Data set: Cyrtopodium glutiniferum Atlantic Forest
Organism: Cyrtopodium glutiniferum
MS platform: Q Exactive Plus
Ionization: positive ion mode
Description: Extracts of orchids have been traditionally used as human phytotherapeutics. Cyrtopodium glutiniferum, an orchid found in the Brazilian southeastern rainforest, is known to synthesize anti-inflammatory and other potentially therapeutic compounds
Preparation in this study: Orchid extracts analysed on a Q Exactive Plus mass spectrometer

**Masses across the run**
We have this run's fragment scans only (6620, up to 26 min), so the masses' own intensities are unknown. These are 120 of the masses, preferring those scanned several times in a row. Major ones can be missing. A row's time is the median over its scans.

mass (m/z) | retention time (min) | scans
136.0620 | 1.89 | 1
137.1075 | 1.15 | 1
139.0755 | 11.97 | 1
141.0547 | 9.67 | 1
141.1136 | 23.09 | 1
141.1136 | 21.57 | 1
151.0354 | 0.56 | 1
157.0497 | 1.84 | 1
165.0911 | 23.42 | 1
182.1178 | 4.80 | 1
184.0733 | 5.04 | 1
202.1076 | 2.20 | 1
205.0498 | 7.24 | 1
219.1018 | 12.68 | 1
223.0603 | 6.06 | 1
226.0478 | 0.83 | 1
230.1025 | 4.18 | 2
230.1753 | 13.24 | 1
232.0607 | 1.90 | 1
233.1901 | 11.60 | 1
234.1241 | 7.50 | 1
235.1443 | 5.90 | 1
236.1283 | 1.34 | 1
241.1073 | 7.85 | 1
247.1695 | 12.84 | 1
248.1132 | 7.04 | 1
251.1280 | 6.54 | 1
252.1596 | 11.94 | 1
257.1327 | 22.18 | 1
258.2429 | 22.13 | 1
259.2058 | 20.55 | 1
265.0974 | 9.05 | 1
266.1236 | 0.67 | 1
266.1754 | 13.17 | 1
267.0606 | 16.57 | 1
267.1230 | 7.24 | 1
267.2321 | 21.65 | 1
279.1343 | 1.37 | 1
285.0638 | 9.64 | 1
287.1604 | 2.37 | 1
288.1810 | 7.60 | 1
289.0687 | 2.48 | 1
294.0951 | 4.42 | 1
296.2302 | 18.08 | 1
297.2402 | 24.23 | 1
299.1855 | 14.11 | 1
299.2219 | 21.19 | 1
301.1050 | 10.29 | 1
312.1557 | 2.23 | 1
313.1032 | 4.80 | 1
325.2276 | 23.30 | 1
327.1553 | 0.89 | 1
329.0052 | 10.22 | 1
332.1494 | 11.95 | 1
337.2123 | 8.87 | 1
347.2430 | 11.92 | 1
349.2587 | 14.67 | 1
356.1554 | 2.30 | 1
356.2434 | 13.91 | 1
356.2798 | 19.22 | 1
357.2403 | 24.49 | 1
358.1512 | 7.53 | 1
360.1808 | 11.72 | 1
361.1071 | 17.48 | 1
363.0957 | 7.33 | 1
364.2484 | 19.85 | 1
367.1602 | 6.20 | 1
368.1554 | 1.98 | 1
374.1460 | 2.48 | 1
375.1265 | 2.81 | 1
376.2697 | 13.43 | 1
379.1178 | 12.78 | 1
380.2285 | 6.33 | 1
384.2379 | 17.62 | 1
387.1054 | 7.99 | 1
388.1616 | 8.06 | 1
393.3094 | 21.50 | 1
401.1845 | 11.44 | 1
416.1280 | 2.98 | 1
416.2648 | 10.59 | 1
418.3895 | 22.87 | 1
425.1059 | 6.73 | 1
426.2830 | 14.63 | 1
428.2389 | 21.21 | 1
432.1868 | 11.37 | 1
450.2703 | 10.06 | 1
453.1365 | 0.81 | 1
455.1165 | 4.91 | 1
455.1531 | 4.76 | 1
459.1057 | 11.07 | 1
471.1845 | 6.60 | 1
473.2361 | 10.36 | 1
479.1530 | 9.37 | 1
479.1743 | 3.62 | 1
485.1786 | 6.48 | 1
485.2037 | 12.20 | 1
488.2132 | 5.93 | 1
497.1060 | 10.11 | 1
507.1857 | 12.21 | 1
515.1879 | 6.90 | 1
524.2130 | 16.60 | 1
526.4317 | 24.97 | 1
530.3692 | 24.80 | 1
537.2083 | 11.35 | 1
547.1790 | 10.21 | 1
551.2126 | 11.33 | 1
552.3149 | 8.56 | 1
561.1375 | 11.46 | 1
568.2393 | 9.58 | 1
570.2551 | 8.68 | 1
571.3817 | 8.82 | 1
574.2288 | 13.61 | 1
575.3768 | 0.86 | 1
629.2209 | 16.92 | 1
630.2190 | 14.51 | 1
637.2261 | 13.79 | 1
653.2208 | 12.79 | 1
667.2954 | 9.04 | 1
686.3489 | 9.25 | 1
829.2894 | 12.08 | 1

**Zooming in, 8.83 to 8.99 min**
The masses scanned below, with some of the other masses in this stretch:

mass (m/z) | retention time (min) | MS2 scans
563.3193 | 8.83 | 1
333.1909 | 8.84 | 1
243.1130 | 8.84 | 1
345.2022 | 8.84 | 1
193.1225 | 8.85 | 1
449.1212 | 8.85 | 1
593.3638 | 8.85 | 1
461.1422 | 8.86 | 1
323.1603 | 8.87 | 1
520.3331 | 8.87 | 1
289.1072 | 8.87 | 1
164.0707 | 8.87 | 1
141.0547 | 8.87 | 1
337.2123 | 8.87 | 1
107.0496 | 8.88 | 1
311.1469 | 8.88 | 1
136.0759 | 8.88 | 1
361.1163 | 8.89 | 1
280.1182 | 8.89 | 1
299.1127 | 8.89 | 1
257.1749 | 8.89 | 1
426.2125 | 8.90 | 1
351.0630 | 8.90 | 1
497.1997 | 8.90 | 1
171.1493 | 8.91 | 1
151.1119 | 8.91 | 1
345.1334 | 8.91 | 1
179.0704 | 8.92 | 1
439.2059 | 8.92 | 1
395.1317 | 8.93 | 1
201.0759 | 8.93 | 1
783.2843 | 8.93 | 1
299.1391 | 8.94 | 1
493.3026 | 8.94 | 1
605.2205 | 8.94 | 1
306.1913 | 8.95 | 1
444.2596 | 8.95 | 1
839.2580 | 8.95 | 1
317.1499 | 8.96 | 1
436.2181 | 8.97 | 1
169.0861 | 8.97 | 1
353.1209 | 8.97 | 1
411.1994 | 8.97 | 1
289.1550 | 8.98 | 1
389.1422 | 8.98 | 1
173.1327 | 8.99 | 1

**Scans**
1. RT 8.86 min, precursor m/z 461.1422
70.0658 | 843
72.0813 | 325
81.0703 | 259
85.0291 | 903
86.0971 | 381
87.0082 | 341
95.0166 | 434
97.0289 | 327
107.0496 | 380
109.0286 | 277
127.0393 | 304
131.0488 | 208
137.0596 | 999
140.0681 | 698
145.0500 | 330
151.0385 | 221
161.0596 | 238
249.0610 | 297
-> Fragments with one fitting formula: 107.0496 C7H7O+, 87.0082 C3H3O3+, 86.0971 C5H12N+, 85.0291 C4H5O2+, 70.0658 C4H8N+. Possible markers: 86.0971 (leucine or isoleucine immonium), 70.0658 (proline immonium). No confident formula. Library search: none.

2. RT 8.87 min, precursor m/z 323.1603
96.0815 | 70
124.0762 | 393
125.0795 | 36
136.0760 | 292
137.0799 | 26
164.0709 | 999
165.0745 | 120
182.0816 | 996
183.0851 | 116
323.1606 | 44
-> Assigned product ions: 182.0816 C9H12NO3+, 164.0709 C9H10NO2+. Ion formula probably C16H23N2O5+. Confidence 0.51.

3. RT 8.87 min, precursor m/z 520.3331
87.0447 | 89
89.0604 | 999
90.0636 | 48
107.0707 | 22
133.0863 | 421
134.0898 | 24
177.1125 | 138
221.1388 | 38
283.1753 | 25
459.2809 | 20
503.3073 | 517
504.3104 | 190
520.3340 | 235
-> Losses: H3N (ammonia) to 503.3073. Level 3: C22H46O12 | [M+NH4]+ | undecaethylene glycol or isomer | OCCOCCOCCOCCOCCOCCOCCOCCOCCOCCOCCO

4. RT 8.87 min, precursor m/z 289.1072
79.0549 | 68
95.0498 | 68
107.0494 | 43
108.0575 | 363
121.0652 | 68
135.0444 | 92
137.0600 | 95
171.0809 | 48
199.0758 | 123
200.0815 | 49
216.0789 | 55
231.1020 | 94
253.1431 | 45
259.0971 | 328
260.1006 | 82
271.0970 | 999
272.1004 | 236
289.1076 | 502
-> Likely formula C16H16O5 ([M+H]+, ion C16H17O5+). Confidence 0.96. Class: Benzene and substituted derivatives.

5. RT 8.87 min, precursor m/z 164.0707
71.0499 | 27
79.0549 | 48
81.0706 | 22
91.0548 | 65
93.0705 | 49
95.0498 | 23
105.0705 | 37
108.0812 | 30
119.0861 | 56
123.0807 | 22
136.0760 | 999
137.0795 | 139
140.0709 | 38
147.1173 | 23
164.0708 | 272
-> Assigned product ions: 136.0760 C8H10NO+, 93.0705 C7H9+, 91.0548 C7H7+, 79.0549 C6H7+. Composition C9H10NO2+; not identified further. Confidence 0.99.

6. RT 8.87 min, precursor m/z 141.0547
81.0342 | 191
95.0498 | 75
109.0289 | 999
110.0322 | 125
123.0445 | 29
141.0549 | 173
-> Composition C7H9O3+; not identified further. Confidence 1.00. Class: Phenols.

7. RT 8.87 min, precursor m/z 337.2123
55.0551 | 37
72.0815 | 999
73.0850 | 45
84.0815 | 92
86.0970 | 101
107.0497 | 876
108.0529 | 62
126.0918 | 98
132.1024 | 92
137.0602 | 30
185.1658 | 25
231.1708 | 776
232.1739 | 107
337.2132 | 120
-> Likely formula C18H28N2O4 ([M+H]+, ion C18H29N2O4+). Confidence 0.99.

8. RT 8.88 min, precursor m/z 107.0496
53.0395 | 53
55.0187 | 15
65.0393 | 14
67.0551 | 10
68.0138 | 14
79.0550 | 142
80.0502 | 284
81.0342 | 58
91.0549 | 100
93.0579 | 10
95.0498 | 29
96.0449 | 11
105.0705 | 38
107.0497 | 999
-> Precursor loses CO to 79.0550. Fragments: 81.0342 C5H5O+, 79.0550 C6H7+, 55.0187 C3H3O+, 53.0395 C4H5+. Composition C7H7O+; not identified further. Possibly formed in the source.

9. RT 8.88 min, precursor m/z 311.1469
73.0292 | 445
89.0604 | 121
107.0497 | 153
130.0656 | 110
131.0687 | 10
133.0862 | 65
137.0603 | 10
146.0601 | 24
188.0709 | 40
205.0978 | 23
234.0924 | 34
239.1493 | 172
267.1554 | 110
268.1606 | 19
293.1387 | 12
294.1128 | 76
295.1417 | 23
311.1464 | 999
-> Composition C14H24NaO6+; not identified further. This ion alone may not settle the call. Confidence 0.91.

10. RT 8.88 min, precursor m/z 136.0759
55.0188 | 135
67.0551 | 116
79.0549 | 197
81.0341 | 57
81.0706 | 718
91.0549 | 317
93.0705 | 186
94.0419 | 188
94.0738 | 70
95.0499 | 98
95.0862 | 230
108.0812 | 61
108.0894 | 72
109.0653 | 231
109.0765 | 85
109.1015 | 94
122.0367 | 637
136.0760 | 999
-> Assigned ions: 91.0549 C7H7+, 81.0706 C6H9+. Composition C8H10NO+; not identified further. Confidence 1.00.

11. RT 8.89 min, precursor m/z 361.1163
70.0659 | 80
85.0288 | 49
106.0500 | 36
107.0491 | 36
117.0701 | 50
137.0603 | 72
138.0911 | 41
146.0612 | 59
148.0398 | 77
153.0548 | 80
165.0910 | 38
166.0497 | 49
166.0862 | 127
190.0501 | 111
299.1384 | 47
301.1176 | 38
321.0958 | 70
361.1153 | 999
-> Fragments with one fitting formula: 137.0603 C8H9O2+, 117.0701 C9H9+, 106.0500 C3H8NO3+, 85.0288 C4H5O2+, 70.0659 C4H8N+. Possible markers: 70.0659 (proline immonium). No confident formula. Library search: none.

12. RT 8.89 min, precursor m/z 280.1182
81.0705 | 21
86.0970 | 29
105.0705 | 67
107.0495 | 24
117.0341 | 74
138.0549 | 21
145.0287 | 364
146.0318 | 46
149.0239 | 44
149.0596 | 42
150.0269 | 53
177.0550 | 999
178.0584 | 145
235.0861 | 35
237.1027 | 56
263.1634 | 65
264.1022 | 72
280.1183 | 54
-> Composition C14H18NO5+; not identified further. Confidence 0.96.

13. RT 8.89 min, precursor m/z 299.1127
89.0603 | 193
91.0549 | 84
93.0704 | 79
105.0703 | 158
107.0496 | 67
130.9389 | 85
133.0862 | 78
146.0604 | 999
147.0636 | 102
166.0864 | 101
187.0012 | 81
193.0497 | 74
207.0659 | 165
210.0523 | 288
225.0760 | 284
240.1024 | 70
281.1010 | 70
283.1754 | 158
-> Composition C14H19O7+; not identified further. A better scan would help confirm this.

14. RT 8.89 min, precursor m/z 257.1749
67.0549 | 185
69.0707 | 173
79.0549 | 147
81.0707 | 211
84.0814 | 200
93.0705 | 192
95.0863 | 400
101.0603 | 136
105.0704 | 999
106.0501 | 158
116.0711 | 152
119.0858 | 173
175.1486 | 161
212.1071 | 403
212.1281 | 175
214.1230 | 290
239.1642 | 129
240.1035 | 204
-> Precursor loses H2O to 239.1642. Fragments with one fitting formula: 95.0863 C7H11+, 93.0705 C7H9+, 84.0814 C5H10N+, 81.0707 C6H9+, 67.0549 C5H7+. Possible markers: 84.0814 (lysine or pipecolate immonium). No confident formula. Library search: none.

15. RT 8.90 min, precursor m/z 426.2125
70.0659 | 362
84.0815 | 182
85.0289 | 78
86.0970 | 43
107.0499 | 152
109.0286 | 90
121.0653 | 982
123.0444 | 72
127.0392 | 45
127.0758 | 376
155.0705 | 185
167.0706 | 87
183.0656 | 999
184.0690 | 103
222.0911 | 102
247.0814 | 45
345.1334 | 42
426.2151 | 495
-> Assigned ions: 183.0656 C9H11O4+, 155.0705 C8H11O3+, 127.0758 C7H11O2+, 121.0653 C8H9O+, 109.0286 C6H5O2+, 107.0499 C7H7O+. Composition C21H32NO8+; not identified further. Confidence 1.00.

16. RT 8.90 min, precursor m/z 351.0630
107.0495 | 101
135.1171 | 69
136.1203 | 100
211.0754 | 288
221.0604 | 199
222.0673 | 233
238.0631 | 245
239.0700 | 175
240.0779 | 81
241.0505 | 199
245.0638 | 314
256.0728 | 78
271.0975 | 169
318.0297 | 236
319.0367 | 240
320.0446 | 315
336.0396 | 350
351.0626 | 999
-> Precursor loses CH4O to 319.0367, HPO3 to 271.0975. Fragments with one fitting formula: 135.1171 C10H15+, 107.0495 C7H7O+. No confident formula. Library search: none.

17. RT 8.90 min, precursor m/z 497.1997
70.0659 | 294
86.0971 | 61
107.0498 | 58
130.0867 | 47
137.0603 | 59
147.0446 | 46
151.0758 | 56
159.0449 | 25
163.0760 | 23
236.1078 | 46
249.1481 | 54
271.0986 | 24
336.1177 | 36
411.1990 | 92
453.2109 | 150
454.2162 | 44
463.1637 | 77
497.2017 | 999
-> Precursor loses CO2 to 453.2109. Fragments with one fitting formula: 137.0603 C8H9O2+, 130.0867 C6H12NO2+, 107.0498 C7H7O+, 86.0971 C5H12N+. Possible markers: 86.0971 (leucine or isoleucine immonium). No confident formula. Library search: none.

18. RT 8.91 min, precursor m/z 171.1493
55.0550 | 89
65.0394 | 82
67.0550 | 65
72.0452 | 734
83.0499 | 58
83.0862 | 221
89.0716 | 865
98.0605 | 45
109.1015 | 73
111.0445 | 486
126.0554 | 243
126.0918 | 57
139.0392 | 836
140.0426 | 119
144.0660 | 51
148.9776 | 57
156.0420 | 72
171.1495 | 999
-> Fragment formulas: 89.0716 C3H9N2O+, 72.0452 C3H6NO+. Tentatively 3-Cyclohexyl-1,1-dimethylurea, CN(C)C(=O)NC1CCCCC1 (C9H18N2O, [M+H]+). Confidence 0.57.
Ranked candidates for C9H18N2O [M+H]+:
- 3-Cyclohexyl-1,1-dimethylurea, CN(C)C(=O)NC1CCCCC1 (0.57)
- N,N,4,4,6-pentamethyl-5,6-dihydro-1,3-oxazin-2-amine, CC1CC(C)(C)N=C(N(C)C)O1 (0.03)
- none of these (0.40)

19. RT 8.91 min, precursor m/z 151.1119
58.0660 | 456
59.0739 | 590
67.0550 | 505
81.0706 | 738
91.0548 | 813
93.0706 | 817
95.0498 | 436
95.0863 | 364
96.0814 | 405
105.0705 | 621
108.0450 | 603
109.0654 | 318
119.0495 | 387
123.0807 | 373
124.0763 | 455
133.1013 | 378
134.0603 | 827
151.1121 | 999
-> Precursor loses H2O to 133.1013, C2H4 to 123.0807, C2H6O to 105.0705, C4H8 to 95.0498. Composition C10H15O+; not identified further. Confidence 0.99.

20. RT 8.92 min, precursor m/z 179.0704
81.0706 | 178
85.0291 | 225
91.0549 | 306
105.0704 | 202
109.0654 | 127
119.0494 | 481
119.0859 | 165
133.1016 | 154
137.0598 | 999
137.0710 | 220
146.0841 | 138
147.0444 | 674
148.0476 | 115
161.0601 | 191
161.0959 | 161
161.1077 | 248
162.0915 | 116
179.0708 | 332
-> Composition C10H11O3+; not identified further. Confidence 1.00.

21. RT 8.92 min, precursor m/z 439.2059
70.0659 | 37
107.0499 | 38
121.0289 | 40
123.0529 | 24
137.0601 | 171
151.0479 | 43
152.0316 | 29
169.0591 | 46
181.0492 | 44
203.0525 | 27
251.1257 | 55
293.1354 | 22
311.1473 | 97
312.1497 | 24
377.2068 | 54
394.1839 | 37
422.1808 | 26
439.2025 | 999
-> Precursor loses NH3 to 422.1808. Fragments with one fitting formula: 107.0499 C7H7O+, 70.0659 C4H8N+. Possible markers: 70.0659 (proline immonium). No confident formula. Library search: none.

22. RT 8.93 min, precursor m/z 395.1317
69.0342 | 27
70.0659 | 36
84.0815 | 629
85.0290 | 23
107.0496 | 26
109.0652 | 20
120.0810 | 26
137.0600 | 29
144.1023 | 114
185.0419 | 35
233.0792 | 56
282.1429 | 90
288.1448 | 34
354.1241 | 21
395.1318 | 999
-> Fragments with one fitting formula: 144.1023 C7H14NO2+, 84.0815 C5H10N+, 70.0659 C4H8N+. Possible markers: 84.0815 (lysine or pipecolate immonium). No confident formula. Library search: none.

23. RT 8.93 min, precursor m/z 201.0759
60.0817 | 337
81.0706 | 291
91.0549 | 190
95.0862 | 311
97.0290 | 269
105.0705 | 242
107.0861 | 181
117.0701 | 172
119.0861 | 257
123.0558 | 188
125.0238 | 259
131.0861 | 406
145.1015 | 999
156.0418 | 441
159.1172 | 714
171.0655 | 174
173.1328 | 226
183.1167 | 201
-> Precursor loses CH2O to 171.0655. Composition C9H13O5+; not identified further. This ion alone may not settle the call.

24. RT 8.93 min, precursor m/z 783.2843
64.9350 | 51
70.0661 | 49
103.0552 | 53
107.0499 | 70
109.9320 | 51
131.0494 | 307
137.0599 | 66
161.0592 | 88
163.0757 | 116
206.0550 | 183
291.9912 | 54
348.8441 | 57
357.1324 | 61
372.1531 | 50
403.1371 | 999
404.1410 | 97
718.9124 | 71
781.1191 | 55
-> Fragment formulas: 403.1371 C19H24NaO8+, 163.0757 C10H11O2+, 131.0494 C9H7O+. Composition C38H48NaO16+; not identified further. Confidence 0.96.

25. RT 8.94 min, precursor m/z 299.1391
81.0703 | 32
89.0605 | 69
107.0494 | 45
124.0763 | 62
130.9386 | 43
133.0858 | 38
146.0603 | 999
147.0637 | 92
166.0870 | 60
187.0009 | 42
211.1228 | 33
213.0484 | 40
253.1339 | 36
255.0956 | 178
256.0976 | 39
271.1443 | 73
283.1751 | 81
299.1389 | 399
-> Assigned product ions: 271.1443 C16H19N2O2+, 166.0870 C9H12NO2+, 146.0603 C9H8NO+, 124.0763 C7H10NO+. Ion formula probably C17H19N2O3+. Confidence 0.77.

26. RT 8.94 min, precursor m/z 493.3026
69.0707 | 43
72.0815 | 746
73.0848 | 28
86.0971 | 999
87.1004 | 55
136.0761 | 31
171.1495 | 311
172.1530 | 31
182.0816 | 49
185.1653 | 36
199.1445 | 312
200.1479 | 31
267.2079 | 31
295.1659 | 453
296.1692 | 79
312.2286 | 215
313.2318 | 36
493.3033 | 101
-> Peaks explained: 312.2286 C16H30N3O3+, 295.1659 C15H23N2O4+, 199.1445 C10H19N2O2+, 171.1495 C9H19N2O+, 86.0971 C5H12N+, 72.0815 C4H10N+. Likely formula C25H40N4O6 ([M+H]+, ion C25H41N4O6+). Confidence 1.00. Class: Polypeptides.
Ranked candidates for C25H40N4O6 [M+H]+:
- CCC(C)C(NC(=O)C(NC(=O)C(N)C(C)C)C(C)C)C(=O)NC(Cc1ccc(O)cc1)C(=O)O (in silico) (0.13)
- CC(C)CC(NC(=O)C(NC(=O)C(N)C(C)C)C(C)C)C(=O)NC(Cc1ccc(O)cc1)C(=O)O (in silico) (0.04)
- none of these (0.83)

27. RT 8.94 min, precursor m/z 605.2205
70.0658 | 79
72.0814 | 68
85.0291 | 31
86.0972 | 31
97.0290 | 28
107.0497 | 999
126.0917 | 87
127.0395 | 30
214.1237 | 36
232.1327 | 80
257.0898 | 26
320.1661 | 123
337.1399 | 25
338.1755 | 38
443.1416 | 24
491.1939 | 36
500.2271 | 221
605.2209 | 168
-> Fragments with one fitting formula: 126.0917 C7H12NO+, 107.0497 C7H7O+, 72.0814 C4H10N+, 70.0658 C4H8N+. No confident formula. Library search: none.

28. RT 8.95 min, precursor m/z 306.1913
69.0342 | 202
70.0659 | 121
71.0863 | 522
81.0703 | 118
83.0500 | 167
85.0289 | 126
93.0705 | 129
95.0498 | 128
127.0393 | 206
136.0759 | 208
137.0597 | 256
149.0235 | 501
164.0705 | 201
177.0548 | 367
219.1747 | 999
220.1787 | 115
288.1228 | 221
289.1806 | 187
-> Ion formula probably C14H28NO6+. This spectrum alone may not be enough to confirm it. Confidence 0.65.

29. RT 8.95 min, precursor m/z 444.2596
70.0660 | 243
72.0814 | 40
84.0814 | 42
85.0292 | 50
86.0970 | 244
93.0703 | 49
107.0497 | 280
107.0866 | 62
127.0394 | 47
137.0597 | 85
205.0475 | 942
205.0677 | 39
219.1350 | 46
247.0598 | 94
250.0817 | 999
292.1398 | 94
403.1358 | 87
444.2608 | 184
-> Fragments with one fitting formula: 107.0497 C7H7O+, 86.0970 C5H12N+. Possible markers: 86.0970 (leucine or isoleucine immonium). No confident formula. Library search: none.

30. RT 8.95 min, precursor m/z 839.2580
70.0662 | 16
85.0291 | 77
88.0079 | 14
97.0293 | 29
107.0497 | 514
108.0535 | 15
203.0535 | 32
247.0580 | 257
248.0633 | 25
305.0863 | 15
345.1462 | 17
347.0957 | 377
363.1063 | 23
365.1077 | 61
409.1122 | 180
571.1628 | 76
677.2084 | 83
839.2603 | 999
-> Likely formula C36H48O21 ([M+Na]+, ion C36H48NaO21+). Confidence 0.98. Class: Organooxygen compounds.

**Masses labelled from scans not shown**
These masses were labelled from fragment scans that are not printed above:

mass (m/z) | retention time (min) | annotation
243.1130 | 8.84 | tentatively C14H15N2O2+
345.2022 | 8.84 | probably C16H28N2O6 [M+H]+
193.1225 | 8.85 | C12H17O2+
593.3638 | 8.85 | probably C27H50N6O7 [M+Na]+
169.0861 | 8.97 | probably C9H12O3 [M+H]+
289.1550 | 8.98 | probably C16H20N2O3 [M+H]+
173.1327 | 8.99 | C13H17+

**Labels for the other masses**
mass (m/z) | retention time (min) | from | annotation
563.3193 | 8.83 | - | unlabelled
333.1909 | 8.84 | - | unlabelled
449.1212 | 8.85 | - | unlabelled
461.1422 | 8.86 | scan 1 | unlabelled
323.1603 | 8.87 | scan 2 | tentatively C16H23N2O5+
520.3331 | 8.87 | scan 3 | tentatively undecaethylene glycol or an isomer, C22H46O12 [M+NH4]+, usually a lab contaminant
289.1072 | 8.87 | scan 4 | probably C16H16O5 [M+H]+
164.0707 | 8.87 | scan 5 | C9H10NO2+
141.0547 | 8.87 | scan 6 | C7H9O3+
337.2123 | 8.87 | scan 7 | probably C18H28N2O4 [M+H]+
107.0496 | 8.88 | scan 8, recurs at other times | probably C7H7O+ (perhaps background, or a peak's tail)
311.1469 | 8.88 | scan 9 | probably C14H24NaO6+
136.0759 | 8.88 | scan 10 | C8H10NO+
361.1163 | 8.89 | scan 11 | unlabelled
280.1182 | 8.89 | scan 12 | C14H18NO5+
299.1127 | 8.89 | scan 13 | probably C14H19O7+
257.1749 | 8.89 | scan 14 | unlabelled
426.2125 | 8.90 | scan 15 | C21H32NO8+
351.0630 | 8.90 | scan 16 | unlabelled
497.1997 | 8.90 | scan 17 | unlabelled
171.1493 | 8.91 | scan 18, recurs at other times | tentatively 3-Cyclohexyl-1,1-dimethylurea, C9H18N2O [M+H]+ (perhaps background, or a peak's tail)
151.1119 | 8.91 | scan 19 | C10H15O+
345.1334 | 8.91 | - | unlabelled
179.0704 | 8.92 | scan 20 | C10H11O3+
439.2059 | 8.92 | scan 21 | unlabelled
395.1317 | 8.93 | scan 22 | unlabelled
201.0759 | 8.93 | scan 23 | probably C9H13O5+
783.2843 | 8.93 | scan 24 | C38H48NaO16+
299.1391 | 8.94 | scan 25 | tentatively C17H19N2O3+
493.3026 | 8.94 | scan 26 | probably C25H40N4O6 [M+H]+
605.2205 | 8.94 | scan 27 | unlabelled
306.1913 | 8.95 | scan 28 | tentatively C14H28NO6+
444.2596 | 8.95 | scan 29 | unlabelled
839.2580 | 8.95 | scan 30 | probably C36H48O21 [M+Na]+
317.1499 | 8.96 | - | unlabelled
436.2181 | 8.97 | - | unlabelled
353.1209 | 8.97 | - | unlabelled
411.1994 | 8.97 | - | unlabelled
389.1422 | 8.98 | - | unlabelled